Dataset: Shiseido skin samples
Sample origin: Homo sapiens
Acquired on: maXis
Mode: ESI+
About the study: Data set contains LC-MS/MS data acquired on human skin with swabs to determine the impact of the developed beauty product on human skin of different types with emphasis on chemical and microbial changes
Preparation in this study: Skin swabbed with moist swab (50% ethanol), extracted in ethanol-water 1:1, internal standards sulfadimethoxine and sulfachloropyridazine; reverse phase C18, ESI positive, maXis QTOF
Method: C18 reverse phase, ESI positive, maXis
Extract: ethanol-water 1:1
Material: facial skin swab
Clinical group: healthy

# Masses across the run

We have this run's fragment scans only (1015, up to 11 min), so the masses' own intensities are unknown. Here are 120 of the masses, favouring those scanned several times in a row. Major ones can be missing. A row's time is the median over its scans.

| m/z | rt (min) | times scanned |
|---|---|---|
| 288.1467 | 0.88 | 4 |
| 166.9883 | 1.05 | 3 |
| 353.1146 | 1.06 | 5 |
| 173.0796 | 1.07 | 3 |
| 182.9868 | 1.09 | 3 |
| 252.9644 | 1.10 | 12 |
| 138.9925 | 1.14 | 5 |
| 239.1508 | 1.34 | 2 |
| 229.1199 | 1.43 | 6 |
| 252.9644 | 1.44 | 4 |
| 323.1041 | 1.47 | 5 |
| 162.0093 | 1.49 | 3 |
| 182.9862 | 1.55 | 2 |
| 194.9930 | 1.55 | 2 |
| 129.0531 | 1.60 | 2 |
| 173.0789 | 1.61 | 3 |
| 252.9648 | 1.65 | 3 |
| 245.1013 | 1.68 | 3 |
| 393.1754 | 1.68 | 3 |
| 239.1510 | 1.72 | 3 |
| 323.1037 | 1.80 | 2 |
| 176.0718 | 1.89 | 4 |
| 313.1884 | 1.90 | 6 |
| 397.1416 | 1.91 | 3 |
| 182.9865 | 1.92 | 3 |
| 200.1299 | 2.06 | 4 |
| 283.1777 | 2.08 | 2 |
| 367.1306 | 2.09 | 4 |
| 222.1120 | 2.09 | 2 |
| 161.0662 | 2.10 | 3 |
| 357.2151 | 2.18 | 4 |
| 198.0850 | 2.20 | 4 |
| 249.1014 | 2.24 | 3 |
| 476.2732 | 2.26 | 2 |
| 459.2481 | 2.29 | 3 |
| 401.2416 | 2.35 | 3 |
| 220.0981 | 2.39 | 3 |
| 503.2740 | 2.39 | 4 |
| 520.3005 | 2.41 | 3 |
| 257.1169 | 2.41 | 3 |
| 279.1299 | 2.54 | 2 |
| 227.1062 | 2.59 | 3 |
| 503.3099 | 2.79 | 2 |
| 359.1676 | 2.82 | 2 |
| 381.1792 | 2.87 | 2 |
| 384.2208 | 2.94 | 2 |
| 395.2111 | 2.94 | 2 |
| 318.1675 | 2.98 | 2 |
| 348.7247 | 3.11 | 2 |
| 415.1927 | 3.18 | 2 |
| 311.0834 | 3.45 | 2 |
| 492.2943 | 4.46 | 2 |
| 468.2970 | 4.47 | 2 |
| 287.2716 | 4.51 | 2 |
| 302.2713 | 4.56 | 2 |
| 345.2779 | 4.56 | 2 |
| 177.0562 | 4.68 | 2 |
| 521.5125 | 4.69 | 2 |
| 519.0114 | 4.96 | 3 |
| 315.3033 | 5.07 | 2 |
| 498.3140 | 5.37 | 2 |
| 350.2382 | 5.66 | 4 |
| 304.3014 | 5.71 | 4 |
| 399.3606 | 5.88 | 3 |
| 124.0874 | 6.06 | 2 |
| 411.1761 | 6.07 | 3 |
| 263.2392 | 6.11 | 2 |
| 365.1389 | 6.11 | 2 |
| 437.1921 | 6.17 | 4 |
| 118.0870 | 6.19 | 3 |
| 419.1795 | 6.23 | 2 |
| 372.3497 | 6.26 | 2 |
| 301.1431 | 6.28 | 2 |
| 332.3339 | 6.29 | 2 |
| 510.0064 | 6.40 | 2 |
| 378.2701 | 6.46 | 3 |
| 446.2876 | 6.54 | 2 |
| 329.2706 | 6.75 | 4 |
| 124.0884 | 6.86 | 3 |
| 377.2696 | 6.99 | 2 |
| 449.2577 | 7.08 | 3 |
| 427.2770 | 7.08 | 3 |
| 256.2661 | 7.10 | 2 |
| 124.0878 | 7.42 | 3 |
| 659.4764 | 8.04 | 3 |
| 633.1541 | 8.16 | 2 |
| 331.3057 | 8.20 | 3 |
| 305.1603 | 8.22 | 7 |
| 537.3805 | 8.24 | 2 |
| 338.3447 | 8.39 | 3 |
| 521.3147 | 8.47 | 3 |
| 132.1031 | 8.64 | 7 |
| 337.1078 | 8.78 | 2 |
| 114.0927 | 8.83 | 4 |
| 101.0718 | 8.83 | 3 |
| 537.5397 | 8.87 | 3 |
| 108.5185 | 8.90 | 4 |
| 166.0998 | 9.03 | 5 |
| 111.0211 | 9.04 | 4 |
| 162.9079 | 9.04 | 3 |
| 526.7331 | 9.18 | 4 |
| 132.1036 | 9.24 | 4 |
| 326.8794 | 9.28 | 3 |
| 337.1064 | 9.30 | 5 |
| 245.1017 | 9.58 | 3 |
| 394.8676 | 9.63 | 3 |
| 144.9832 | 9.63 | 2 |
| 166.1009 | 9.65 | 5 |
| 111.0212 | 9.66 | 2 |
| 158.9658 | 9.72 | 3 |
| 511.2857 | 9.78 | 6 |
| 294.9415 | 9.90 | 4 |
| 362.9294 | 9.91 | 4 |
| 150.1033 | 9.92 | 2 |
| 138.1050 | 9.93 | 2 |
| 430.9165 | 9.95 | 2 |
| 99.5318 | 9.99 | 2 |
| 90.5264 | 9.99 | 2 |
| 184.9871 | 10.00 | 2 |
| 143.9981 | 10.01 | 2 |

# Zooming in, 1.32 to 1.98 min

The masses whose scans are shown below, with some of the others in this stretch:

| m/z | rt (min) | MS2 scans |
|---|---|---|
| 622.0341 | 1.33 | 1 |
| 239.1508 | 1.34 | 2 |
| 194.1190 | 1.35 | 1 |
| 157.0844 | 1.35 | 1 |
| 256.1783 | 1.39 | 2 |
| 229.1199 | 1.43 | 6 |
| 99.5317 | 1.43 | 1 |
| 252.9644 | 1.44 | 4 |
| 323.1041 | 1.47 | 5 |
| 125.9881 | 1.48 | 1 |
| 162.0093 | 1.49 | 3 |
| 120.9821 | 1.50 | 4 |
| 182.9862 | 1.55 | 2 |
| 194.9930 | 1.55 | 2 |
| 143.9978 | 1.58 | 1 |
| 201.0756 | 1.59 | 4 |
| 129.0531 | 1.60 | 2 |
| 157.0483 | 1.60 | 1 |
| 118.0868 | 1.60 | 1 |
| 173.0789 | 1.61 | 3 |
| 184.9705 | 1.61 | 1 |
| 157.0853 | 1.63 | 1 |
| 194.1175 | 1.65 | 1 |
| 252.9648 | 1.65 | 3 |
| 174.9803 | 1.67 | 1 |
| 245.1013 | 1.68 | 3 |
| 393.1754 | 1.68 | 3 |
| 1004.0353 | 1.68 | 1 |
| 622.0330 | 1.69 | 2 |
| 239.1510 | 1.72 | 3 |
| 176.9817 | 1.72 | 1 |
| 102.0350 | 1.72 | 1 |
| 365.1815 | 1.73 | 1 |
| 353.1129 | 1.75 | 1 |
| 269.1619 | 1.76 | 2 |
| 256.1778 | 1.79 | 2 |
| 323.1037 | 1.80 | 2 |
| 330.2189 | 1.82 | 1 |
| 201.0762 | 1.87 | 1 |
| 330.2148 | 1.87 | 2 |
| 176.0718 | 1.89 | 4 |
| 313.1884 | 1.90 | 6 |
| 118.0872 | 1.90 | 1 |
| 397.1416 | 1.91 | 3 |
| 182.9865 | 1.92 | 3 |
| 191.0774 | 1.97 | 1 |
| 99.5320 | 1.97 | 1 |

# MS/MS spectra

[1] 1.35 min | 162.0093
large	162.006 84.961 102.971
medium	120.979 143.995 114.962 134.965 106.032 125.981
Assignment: Reads as inorganic or metal-containing ion.

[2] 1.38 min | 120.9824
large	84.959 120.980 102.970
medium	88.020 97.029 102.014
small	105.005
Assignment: Reads as inorganic or metal-containing ion. This scan alone may not settle the call.

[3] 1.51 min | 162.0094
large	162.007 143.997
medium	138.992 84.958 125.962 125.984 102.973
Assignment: Reads as inorganic or metal-containing ion.

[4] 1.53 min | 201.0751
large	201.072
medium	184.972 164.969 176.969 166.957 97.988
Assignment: Reads as inorganic or metal-containing ion. This scan alone may not settle the call.

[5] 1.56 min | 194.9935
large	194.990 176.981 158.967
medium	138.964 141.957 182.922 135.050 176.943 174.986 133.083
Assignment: Reads as inorganic or metal-containing ion. This scan alone may not settle the call.

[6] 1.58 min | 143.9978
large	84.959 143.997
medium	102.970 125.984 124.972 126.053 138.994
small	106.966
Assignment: Reads as inorganic or metal-containing ion.

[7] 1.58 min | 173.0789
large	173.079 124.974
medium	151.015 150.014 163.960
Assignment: Best ion formula, uncertain: C6H14NaO4+. This ion alone may not settle the call.

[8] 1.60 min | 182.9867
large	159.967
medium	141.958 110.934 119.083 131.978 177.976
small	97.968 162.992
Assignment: Reads as inorganic or metal-containing ion.

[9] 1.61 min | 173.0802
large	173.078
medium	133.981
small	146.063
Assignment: Best ion formula, uncertain: C6H14NaO4+. This ion alone may not settle the call.

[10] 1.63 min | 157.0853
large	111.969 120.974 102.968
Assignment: Best ion formula, uncertain: C6H14NaO3+. This scan alone may not settle the call.

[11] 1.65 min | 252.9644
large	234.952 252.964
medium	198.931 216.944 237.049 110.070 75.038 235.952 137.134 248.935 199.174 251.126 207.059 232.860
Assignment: Reads as inorganic or metal-containing ion.

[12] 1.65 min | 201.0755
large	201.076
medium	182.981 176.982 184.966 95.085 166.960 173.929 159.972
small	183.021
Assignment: Reads as inorganic or metal-containing ion.

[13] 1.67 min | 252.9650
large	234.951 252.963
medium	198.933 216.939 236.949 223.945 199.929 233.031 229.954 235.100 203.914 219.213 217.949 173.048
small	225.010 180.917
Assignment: Reads as inorganic or metal-containing ion.

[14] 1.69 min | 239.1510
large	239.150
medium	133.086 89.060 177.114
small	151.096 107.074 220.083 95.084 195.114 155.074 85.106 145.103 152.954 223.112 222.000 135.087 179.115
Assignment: Likely pentaethylene glycol, OCCOCCOCCOCCOCCO (C10H22O6, [M+H]+).
Candidates for C10H22O6 [M+H]+, with the chance of each: pentaethylene glycol, OCCOCCOCCOCCOCCO (89%); none of these (11%)
Peaks: m/z 89.060 C4H9O2+ from *CCOCCO; m/z 95.084 C7H11+; m/z 133.086 C6H13O3+ from *CCOCCOCCO; m/z 151.096 C6H15O4+ from *OCCOCCOCCO; m/z 177.114 C8H17O4+ from *CCOCCOCCOCCO; m/z 239.150 C10H23O6+ precursor

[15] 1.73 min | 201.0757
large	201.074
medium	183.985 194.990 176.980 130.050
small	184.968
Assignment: Reads as inorganic or metal-containing ion. This scan alone may not settle the call.

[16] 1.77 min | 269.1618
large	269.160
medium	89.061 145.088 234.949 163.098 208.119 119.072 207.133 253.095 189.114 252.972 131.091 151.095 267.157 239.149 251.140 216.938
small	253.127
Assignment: Neutral losses: CH2O to 239.149. Small ions: 89.061 C4H9O2+.

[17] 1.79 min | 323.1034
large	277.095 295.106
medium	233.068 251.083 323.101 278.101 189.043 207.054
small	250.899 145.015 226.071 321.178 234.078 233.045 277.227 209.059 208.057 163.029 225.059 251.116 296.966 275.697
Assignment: Neutral losses: CH2O2 to 277.095. Tentative formulas, best first: C10H19N4O6S+ 0.10.

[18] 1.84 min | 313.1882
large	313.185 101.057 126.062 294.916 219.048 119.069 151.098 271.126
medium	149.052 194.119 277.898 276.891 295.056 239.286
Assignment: Best ion formula, uncertain: C13H29O8+. This scan alone may not settle the call. Some main peaks are unassigned, so the spectrum may be mixed.

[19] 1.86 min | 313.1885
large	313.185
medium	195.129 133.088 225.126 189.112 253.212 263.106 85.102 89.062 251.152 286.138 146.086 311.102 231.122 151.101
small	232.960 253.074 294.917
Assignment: Best ion formula, uncertain: C13H29O8+. This scan alone may not settle the call.

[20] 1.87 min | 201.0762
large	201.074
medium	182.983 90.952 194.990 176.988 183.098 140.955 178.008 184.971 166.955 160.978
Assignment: Reads as inorganic or metal-containing ion. This scan alone may not settle the call.

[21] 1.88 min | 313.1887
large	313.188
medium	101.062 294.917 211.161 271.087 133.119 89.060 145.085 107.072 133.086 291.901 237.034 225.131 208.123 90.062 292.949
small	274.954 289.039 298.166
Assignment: Best ion formula, uncertain: C13H29O8+. This scan alone may not settle the call.

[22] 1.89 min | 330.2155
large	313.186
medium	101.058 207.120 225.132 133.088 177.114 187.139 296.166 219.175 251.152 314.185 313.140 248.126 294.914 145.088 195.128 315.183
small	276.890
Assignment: Tentative formulas, best first: C17H29N3NaO2+ 0.12.

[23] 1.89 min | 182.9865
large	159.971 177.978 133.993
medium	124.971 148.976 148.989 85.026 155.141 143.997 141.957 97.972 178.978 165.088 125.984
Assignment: Reads as inorganic or metal-containing ion. This scan alone may not settle the call.

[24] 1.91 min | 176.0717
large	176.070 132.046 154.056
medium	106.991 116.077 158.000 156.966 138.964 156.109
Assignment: Best ion formula, uncertain: C10H10NO2+.

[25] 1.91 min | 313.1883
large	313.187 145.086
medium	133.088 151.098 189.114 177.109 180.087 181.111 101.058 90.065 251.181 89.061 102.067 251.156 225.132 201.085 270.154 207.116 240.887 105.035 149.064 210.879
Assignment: Ion formula C13H29O8+; adduct and structure open. This scan alone may not settle the call.

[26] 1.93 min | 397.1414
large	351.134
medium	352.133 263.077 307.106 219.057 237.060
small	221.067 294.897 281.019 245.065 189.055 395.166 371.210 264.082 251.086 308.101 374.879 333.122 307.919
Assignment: Neutral losses: CH2O2 to 351.134. Tentative formulas, best first: C21H21N2O6+ 0.59. The first would be C21H20N2O6 as [M+H]+.

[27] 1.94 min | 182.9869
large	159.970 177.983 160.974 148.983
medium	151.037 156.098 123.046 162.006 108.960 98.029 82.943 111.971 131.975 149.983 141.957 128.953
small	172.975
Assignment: Reads as inorganic or metal-containing ion. This scan alone may not settle the call.

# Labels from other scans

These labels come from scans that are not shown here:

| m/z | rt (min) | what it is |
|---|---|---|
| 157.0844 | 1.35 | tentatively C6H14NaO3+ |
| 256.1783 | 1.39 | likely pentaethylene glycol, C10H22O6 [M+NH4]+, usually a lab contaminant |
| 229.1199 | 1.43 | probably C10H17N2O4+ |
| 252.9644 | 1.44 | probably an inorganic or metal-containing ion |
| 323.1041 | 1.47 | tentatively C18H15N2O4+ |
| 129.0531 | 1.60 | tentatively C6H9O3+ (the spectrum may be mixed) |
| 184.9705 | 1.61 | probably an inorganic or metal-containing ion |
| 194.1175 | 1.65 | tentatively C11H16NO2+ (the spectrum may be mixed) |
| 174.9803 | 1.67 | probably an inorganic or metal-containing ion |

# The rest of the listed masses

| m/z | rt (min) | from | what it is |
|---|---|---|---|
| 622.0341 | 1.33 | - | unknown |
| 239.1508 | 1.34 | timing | probably [M+H]+ of the molecule that gives 256.1783 (likely pentaethylene glycol), usually a lab contaminant |
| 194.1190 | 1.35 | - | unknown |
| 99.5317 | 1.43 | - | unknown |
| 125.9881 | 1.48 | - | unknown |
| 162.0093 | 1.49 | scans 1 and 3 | probably an inorganic or metal-containing ion |
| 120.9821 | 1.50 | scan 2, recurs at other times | probably an inorganic or metal-containing ion (perhaps background, or a peak's tail) |
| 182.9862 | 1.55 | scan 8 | probably an inorganic or metal-containing ion |
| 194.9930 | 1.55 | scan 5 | probably an inorganic or metal-containing ion |
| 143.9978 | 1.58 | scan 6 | probably an inorganic or metal-containing ion |
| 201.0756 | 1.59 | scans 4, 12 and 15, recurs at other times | probably an inorganic or metal-containing ion (perhaps background, or a peak's tail) |
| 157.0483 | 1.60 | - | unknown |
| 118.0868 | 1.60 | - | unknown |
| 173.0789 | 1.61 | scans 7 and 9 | tentatively C6H14NaO4+ |
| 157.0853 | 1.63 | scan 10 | tentatively C6H14NaO3+ |
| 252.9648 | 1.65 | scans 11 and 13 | probably an inorganic or metal-containing ion |
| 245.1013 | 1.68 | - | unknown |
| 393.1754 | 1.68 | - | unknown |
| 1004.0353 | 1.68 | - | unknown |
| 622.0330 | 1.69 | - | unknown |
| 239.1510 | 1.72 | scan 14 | likely pentaethylene glycol, C10H22O6 [M+H]+, usually a lab contaminant |
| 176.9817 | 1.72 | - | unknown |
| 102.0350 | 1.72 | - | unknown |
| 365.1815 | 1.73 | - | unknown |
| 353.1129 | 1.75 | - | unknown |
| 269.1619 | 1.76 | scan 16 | unknown |
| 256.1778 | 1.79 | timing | probably [M+NH4]+ of the molecule that gives 239.1510 (likely pentaethylene glycol), usually a lab contaminant |
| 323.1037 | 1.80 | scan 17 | unknown |
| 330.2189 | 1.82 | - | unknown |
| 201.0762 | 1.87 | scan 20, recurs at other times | probably an inorganic or metal-containing ion (perhaps background, or a peak's tail) |
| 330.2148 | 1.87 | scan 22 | unknown |
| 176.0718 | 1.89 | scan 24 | tentatively C10H10NO2+ |
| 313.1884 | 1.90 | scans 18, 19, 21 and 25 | tentatively C13H29O8+ (the spectrum may be mixed) |
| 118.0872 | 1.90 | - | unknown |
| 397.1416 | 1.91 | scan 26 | unknown |
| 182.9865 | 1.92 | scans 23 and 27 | probably an inorganic or metal-containing ion |
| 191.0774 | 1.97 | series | probably an ethoxylated polymer, in a series with steps of C2H4O |
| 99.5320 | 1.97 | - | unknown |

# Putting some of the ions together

- At 1.39 min, 2 masses probably come from one molecule, likely pentaethylene glycol (C10H22O6), usually a lab contaminant: 256.1783 [M+NH4]+ and 239.1508 [M+H]+.
- At 1.72 min, 2 masses probably come from one molecule, likely pentaethylene glycol (C10H22O6), usually a lab contaminant: 239.1510 [M+H]+ and 256.1778 [M+NH4]+.